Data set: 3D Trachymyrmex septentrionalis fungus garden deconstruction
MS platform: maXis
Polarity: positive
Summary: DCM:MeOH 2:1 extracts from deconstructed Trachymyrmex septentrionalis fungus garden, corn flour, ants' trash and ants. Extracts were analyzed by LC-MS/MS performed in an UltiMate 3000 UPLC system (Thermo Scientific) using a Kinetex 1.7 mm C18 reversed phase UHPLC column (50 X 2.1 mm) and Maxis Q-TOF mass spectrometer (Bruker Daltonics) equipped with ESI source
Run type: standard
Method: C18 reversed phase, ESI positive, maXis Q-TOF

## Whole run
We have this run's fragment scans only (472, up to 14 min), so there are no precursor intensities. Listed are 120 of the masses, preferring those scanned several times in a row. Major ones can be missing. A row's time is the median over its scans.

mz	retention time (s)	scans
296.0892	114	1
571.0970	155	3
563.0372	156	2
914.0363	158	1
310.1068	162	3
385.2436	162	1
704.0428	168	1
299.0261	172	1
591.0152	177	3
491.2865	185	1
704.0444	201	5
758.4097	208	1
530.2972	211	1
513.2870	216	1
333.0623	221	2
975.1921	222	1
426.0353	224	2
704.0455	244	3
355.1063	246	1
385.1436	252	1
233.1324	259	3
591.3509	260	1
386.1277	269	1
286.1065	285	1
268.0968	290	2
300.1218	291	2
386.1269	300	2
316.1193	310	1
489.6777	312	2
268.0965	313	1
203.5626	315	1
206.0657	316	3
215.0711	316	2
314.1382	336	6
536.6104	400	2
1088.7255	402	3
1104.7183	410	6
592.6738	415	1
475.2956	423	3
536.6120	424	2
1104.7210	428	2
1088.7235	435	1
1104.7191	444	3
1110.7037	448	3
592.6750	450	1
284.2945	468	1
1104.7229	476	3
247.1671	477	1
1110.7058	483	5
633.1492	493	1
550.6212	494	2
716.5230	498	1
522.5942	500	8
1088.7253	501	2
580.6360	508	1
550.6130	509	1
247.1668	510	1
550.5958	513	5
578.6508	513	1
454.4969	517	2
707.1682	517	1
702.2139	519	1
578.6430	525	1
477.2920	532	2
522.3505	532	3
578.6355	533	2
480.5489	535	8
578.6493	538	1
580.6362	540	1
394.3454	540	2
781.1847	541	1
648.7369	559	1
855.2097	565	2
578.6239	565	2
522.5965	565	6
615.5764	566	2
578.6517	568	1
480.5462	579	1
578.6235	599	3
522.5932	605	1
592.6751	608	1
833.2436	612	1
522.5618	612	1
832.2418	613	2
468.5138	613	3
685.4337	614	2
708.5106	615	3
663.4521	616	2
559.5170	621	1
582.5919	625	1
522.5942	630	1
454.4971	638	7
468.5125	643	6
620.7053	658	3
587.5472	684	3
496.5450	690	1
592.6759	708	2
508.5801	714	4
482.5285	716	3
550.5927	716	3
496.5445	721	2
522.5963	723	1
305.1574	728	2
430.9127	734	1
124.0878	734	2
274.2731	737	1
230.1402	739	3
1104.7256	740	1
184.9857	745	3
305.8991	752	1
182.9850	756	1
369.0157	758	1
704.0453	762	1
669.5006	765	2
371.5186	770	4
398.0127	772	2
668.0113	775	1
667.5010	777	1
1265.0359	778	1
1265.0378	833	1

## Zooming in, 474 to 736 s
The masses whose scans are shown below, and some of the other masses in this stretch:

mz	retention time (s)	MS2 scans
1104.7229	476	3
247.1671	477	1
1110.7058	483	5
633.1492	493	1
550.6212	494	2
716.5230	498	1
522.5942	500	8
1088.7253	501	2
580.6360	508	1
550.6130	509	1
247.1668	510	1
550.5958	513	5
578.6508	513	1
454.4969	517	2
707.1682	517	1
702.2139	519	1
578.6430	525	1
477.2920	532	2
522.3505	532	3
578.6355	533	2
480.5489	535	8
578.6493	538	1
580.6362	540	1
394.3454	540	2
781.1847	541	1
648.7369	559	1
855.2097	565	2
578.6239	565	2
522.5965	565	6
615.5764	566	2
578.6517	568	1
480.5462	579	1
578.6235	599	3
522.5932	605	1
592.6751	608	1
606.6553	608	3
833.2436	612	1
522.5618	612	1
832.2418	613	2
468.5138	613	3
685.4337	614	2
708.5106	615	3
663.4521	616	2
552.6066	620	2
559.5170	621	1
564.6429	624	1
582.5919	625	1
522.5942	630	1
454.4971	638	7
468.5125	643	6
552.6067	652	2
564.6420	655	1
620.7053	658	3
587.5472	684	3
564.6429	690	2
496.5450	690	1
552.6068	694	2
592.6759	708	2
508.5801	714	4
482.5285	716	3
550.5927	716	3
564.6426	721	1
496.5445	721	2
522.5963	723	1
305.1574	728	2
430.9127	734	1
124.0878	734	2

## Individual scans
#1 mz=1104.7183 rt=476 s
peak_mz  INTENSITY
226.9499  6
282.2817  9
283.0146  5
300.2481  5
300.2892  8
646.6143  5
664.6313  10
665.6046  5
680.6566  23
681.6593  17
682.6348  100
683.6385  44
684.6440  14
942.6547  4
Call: Tentatively MIPC-D (C24), CCCCCCCCCCCCCCCCCCCCCC(O)C(O)C(=O)NC(COP(=O)(O)OC1C(O)C(O)C(O)C(O)C1OC1OC(CO)C(O)C(O)C1O)C(O)C(O)CCCCCCCCCCCCCC or a related isomer (C54H106NO19P, [M+H]+).
Ranked candidates for C54H106NO19P [M+H]+: MIPC-D (C24), CCCCCCCCCCCCCCCCCCCCCC(O)C(O)C(=O)NC(COP(=O)(O)OC1C(O)C(O)C(O)C(O)C1OC1OC(CO)C(O)C(O)C1O)C(O)C(O)CCCCCCCCCCCCCC: 16%; none of these: 84%
Peaks: 942.6547 = C51H92NO14+; 682.6348 = C42H84NO5+; 680.6566 = C43H86NO4+; 665.6046 = C42H82O3P+; 646.6143 = C42H80NO3+; 300.2892 = C18H38NO2+; 282.2817 = C18H36NO+

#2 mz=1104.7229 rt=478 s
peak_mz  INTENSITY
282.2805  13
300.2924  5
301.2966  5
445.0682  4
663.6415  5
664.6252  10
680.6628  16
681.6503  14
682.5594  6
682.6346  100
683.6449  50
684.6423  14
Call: Tentatively MIPC-D (C24), CCCCCCCCCCCCCCCCCCCCCC(O)C(O)C(=O)NC(COP(=O)(O)OC1C(O)C(O)C(O)C(O)C1OC1OC(CO)C(O)C(O)C1O)C(O)C(O)CCCCCCCCCCCCCC or a related isomer (C54H106NO19P, [M+H]+).
Ranked candidates for C54H106NO19P [M+H]+: MIPC-D (C24), CCCCCCCCCCCCCCCCCCCCCC(O)C(O)C(=O)NC(COP(=O)(O)OC1C(O)C(O)C(O)C(O)C1OC1OC(CO)C(O)C(O)C1O)C(O)C(O)CCCCCCCCCCCCCC: 17%; none of these: 83%
Peaks: 684.6423 = C42H87NO3P+; 682.6346 = C42H84NO5+; 664.6252 = C42H82NO4+; 300.2924 = C18H38NO2+; 282.2805 = C18H36NO+

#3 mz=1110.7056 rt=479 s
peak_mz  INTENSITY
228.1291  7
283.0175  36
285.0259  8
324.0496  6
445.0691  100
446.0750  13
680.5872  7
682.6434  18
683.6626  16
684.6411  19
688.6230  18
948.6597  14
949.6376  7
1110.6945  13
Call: Best ion formula, uncertain: C54H106NNaO18P+. Likely class: Sphingolipids. This scan alone may not settle the call.
Peaks: 680.5872 = C41H78NO6+; 285.0259 = C11H9O9+

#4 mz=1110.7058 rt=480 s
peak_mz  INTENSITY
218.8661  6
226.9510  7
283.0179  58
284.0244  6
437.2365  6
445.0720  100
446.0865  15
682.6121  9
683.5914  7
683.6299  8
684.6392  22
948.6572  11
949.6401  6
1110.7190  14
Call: Best ion formula, uncertain: C54H106NNaO18P+. Likely class: Sphingolipids. This scan alone may not settle the call.
Peaks: 1110.7190 = precursor; 682.6121 = C43H81NNaO3+

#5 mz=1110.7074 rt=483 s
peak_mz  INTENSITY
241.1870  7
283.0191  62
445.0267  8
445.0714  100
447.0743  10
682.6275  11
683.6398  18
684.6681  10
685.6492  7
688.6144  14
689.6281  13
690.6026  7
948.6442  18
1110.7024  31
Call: Best ion formula, uncertain: C54H106NNaO18P+. Likely class: Sphingolipids. This scan alone may not settle the call.
Peaks: 1110.7024 = precursor; 689.6281 = C41H85O7+; 683.6398 = C46H83O3+; 283.0191 = C6H13NaO9P+

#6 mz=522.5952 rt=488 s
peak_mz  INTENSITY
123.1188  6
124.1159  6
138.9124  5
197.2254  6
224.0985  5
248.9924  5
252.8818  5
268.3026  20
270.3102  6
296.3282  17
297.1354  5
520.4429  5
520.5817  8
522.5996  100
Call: Best ion formula, uncertain: C36H76N+.

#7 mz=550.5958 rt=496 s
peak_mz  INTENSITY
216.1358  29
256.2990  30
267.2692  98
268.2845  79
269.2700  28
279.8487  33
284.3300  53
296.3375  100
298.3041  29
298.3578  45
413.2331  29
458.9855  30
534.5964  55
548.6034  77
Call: Best ion formula, uncertain: C37H76NO+. This scan alone may not settle the call.

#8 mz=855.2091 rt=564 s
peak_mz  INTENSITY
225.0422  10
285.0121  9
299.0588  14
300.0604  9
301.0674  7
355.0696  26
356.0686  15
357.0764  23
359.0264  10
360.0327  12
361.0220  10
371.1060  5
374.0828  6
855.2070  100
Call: Best ion formula, uncertain: C42H40NaO18+.
Peaks: 855.2070 = precursor; 374.0828 = C13H19NaO11+•; 359.0264 = C13H11O12+; 355.0696 = C15H15O10+; 300.0604 = C14H13NaO6+•; 299.0588 = C7H16NaO11+

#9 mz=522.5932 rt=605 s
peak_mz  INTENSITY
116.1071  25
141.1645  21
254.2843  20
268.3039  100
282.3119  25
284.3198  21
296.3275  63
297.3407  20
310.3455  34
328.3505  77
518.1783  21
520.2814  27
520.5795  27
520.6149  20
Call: Best ion formula, uncertain: C36H76N+. This scan alone may not settle the call.

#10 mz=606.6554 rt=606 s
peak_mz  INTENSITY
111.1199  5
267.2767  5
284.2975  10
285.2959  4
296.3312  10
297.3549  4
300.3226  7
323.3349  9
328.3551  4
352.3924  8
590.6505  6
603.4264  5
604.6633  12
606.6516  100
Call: Reads as siloxane background ion. This scan alone may not settle the call.

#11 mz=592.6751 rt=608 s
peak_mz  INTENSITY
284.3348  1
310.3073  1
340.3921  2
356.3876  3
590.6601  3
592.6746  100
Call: The ion is C41H86N+. This scan alone may not settle the call.

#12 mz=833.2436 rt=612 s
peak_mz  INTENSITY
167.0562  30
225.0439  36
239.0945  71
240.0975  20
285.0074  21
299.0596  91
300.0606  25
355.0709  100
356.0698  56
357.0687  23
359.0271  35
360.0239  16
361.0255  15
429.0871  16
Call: Reads as siloxane background ion.

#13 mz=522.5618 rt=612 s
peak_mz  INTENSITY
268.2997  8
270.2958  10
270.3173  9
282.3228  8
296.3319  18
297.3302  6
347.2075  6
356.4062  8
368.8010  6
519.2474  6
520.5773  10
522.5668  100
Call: Best ion formula, uncertain: C35H72NO+. This scan alone may not settle the call.

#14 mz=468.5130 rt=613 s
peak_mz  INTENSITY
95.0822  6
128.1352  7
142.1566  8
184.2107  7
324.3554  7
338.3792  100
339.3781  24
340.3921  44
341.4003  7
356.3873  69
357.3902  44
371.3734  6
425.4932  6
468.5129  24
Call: Best ion formula, uncertain: C31H66NO+. This scan alone may not settle the call.

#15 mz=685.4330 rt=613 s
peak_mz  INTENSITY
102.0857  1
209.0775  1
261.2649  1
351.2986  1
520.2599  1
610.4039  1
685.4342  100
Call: Best ion formula, uncertain: C42H63NaO4P+. Another ion of the same compound would help confirm this.

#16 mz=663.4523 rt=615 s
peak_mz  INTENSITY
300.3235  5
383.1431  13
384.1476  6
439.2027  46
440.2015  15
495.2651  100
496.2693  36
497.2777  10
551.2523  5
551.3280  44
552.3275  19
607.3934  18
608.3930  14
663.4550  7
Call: Neutral formula C42H63O4P ([M+H]+); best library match Tris(2,4-di-tert-butylphenyl)phosphate, SMILES CC(C)(C)c1ccc(OP(=O)(Oc2ccc(C(C)(C)C)cc2C(C)(C)C)Oc2ccc(C(C)(C)C)cc2C(C)(C)C)c(C(C)(C)C)c1. Class: Organic acids and derivatives > Organic phosphoric acids and derivatives.
Peaks: 663.4550 = precursor; 607.3934 = C38H56O4P+ loss of C4H8; 551.3280 = C34H48O4P+ loss of C8H16; 495.2651 = C30H40O4P+ loss of C12H24; 439.2027 = C26H32O4P+; 383.1431 = C22H24O4P+

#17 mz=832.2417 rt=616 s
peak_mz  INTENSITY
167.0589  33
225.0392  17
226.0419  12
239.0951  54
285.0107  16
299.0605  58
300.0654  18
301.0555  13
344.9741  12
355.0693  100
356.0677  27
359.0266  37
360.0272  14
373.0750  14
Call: Reads as siloxane background ion.

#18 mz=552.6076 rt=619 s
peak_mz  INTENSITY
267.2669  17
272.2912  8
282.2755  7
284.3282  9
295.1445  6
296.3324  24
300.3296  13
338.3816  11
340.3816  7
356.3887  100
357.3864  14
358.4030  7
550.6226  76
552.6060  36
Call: Best ion formula, uncertain: C37H78NO+. This scan alone may not settle the call.
Peaks: 552.6060 = precursor; 356.3887 = C23H50NO+ loss of C14H28; 338.3816 = C23H48N+; 296.3324 = C20H42N+

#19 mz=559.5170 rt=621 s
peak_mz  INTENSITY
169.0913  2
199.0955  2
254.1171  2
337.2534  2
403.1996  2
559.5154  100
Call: The ion is C34H68N2NaO2+. Another ion of the same compound would help confirm this.

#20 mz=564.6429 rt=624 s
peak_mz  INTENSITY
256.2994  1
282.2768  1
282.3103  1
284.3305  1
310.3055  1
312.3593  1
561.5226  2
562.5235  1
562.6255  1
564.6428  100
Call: Best ion formula, uncertain: C39H82N+.

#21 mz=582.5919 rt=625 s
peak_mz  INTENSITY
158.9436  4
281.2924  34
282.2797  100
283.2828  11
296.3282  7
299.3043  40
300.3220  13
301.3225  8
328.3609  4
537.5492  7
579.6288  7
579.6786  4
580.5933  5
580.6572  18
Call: Best ion formula, uncertain: C36H76N3O2+. This scan alone may not settle the call.

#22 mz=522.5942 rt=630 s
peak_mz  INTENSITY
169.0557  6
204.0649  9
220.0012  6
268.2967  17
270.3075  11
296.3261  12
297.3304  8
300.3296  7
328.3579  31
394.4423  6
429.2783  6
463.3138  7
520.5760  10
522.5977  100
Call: Best ion formula, uncertain: C36H76N+. This scan alone may not settle the call.

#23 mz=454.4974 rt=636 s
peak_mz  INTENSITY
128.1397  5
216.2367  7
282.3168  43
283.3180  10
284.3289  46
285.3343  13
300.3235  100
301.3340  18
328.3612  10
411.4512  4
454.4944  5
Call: Best ion formula, uncertain: C30H64NO+. This scan alone may not settle the call.

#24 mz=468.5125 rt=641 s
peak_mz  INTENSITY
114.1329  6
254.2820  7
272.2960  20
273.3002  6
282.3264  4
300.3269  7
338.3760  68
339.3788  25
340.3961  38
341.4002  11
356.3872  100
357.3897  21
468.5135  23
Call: Best ion formula, uncertain: C31H66NO+.

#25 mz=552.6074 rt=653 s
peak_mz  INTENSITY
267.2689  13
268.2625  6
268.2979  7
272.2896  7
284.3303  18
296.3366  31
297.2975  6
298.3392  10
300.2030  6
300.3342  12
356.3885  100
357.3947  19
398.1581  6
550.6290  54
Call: Best ion formula, uncertain: C37H78NO+.
Peaks: 356.3885 = C23H50NO+ loss of C14H28; 284.3303 = C19H42N+; 267.2689 = C18H35O+

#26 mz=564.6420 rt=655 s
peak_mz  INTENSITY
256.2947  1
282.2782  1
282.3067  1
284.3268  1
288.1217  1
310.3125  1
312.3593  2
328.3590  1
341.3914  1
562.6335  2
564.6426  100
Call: Best ion formula, uncertain: C39H82N+. This scan alone may not settle the call.

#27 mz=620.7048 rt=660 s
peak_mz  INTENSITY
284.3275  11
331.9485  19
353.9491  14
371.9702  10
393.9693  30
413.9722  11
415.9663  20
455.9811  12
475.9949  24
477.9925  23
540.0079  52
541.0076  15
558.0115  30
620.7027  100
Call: Reads as inorganic or metal-containing ion.

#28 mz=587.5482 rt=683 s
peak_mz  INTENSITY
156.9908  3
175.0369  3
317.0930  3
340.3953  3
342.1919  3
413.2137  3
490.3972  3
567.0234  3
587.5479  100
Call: The ion is C36H72N2NaO2+. Another ion of the same compound would help confirm this.

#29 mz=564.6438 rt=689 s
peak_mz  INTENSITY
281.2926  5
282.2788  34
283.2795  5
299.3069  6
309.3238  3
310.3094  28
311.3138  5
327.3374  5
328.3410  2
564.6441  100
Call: Best ion formula, uncertain: C39H82N+. This scan alone may not settle the call.

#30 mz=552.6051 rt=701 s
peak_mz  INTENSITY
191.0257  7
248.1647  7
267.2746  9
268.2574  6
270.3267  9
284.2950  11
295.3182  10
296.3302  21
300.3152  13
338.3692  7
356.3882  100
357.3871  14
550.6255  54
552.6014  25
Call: Best ion formula, uncertain: C37H78NO+. This scan alone may not settle the call.
Peaks: 356.3882 = C23H50NO+ loss of C14H28; 296.3302 = C20H42N+; 284.2950 = C18H38NO+

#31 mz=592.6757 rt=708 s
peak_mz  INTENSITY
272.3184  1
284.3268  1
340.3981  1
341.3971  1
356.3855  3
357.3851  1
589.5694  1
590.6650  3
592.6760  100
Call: The ion is C41H86N+. This scan alone may not settle the call.

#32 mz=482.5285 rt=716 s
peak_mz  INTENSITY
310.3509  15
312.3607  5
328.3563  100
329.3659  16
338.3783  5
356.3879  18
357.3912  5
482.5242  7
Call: The ion is C32H68NO+. This scan alone may not settle the call.
Peaks: 356.3879 = C23H50NO+ loss of C9H18; 338.3783 = C23H48N+ loss of C9H20O; 328.3563 = C21H46NO+ loss of C11H22

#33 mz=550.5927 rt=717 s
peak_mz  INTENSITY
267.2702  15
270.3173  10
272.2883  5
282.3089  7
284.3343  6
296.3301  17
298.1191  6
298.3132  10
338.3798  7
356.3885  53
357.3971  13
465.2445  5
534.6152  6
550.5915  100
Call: Best ion formula, uncertain: C37H76NO+. This scan alone may not settle the call.
Peaks: 550.5915 = precursor; 356.3885 = C23H50NO+ loss of C14H26; 338.3798 = C23H48N+; 298.3132 = C19H40NO+; 270.3173 = C18H40N+; 267.2702 = C18H35O+

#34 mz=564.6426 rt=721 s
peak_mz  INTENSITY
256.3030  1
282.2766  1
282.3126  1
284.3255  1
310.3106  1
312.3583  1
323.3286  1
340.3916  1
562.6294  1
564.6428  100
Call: Best ion formula, uncertain: C39H82N+. This scan alone may not settle the call.

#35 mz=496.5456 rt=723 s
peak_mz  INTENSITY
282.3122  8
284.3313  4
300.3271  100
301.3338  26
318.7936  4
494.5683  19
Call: The ion is C33H70NO+. This scan alone may not settle the call.
Peaks: 300.3271 = C19H42NO+ loss of C14H28; 284.3313 = C19H42N+

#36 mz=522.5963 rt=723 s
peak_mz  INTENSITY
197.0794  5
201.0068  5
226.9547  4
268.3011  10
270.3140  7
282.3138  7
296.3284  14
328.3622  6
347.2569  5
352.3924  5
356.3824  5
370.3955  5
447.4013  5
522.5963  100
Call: Best ion formula, uncertain: C36H76N+.

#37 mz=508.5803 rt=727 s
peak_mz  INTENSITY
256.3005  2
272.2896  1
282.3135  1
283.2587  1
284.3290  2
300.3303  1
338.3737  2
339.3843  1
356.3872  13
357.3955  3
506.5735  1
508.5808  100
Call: Best ion formula, uncertain: C35H74N+. This scan alone may not settle the call.

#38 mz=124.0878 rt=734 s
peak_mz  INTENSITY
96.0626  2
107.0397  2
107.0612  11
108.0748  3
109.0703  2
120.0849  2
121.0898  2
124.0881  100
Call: Likely formula C6H9N3 ([M+H]+, ion C6H10N3+).

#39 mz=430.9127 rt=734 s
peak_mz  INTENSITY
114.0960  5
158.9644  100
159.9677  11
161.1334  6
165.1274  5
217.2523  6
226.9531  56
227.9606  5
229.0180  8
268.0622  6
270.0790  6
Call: Reads as salt cluster ion.

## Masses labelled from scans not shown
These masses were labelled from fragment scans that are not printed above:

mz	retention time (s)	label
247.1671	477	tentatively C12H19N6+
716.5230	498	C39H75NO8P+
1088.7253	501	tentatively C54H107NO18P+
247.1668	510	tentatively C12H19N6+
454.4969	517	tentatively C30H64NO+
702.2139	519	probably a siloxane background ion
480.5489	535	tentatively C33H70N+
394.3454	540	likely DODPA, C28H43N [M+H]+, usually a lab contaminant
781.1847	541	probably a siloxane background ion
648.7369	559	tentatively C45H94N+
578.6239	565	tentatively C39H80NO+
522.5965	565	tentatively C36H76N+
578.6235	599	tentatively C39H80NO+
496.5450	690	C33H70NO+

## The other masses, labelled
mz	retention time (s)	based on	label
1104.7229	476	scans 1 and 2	tentatively MIPC-D (C24) or an isomer, C54H106NO19P [M+H]+
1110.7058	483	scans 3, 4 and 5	tentatively C54H106NNaO18P+
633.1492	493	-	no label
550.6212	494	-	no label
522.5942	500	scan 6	tentatively C36H76N+
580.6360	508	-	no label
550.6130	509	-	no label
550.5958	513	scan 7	tentatively C37H76NO+
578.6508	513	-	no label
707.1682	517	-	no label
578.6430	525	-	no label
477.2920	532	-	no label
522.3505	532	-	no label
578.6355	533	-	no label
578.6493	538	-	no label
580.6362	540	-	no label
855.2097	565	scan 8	tentatively C42H40NaO18+
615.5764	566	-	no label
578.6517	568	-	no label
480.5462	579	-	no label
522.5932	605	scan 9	tentatively C36H76N+
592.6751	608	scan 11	probably C41H86N+
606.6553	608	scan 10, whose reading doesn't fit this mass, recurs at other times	no label (perhaps background, or a peak's tail)
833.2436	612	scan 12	probably a siloxane background ion
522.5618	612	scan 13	tentatively C35H72NO+
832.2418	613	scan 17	probably a siloxane background ion
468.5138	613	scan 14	tentatively C31H66NO+
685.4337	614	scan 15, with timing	probably [M+Na]+ of the molecule that gives 663.4521 (putatively Tris(2,4-di-tert-butylphenyl)phosphate), usually a lab contaminant
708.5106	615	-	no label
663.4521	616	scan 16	putatively Tris(2,4-di-tert-butylphenyl)phosphate, C42H63O4P [M+H]+, usually a lab contaminant
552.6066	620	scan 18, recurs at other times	tentatively C37H78NO+ (perhaps background, or a peak's tail)
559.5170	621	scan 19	probably C34H68N2NaO2+
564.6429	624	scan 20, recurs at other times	tentatively C39H82N+ (perhaps background, or a peak's tail)
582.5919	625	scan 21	tentatively C36H76N3O2+
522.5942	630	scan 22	tentatively C36H76N+
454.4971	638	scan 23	tentatively C30H64NO+
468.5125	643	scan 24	tentatively C31H66NO+
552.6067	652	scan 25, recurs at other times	tentatively C37H78NO+ (perhaps background, or a peak's tail)
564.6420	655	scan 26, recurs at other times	tentatively C39H82N+ (perhaps background, or a peak's tail)
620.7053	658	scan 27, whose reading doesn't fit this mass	no label
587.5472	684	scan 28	probably C36H72N2NaO2+
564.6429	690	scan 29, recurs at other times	tentatively C39H82N+ (perhaps background, or a peak's tail)
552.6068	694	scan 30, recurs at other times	tentatively C37H78NO+ (perhaps background, or a peak's tail)
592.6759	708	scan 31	probably C41H86N+
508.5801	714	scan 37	tentatively C35H74N+
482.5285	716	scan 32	probably C32H68NO+
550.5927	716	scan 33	tentatively C37H76NO+
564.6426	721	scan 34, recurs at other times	tentatively C39H82N+ (perhaps background, or a peak's tail)
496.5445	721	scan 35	probably C33H70NO+
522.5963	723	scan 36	tentatively C36H76N+
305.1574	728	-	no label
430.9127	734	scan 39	probably a salt cluster ion
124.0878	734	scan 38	probably C6H9N3 [M+H]+

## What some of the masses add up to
- At 616 s, 2 masses probably come from one molecule, putatively Tris(2,4-di-tert-butylphenyl)phosphate (C42H63O4P), usually a lab contaminant: 663.4521 [M+H]+ and 685.4337 [M+Na]+.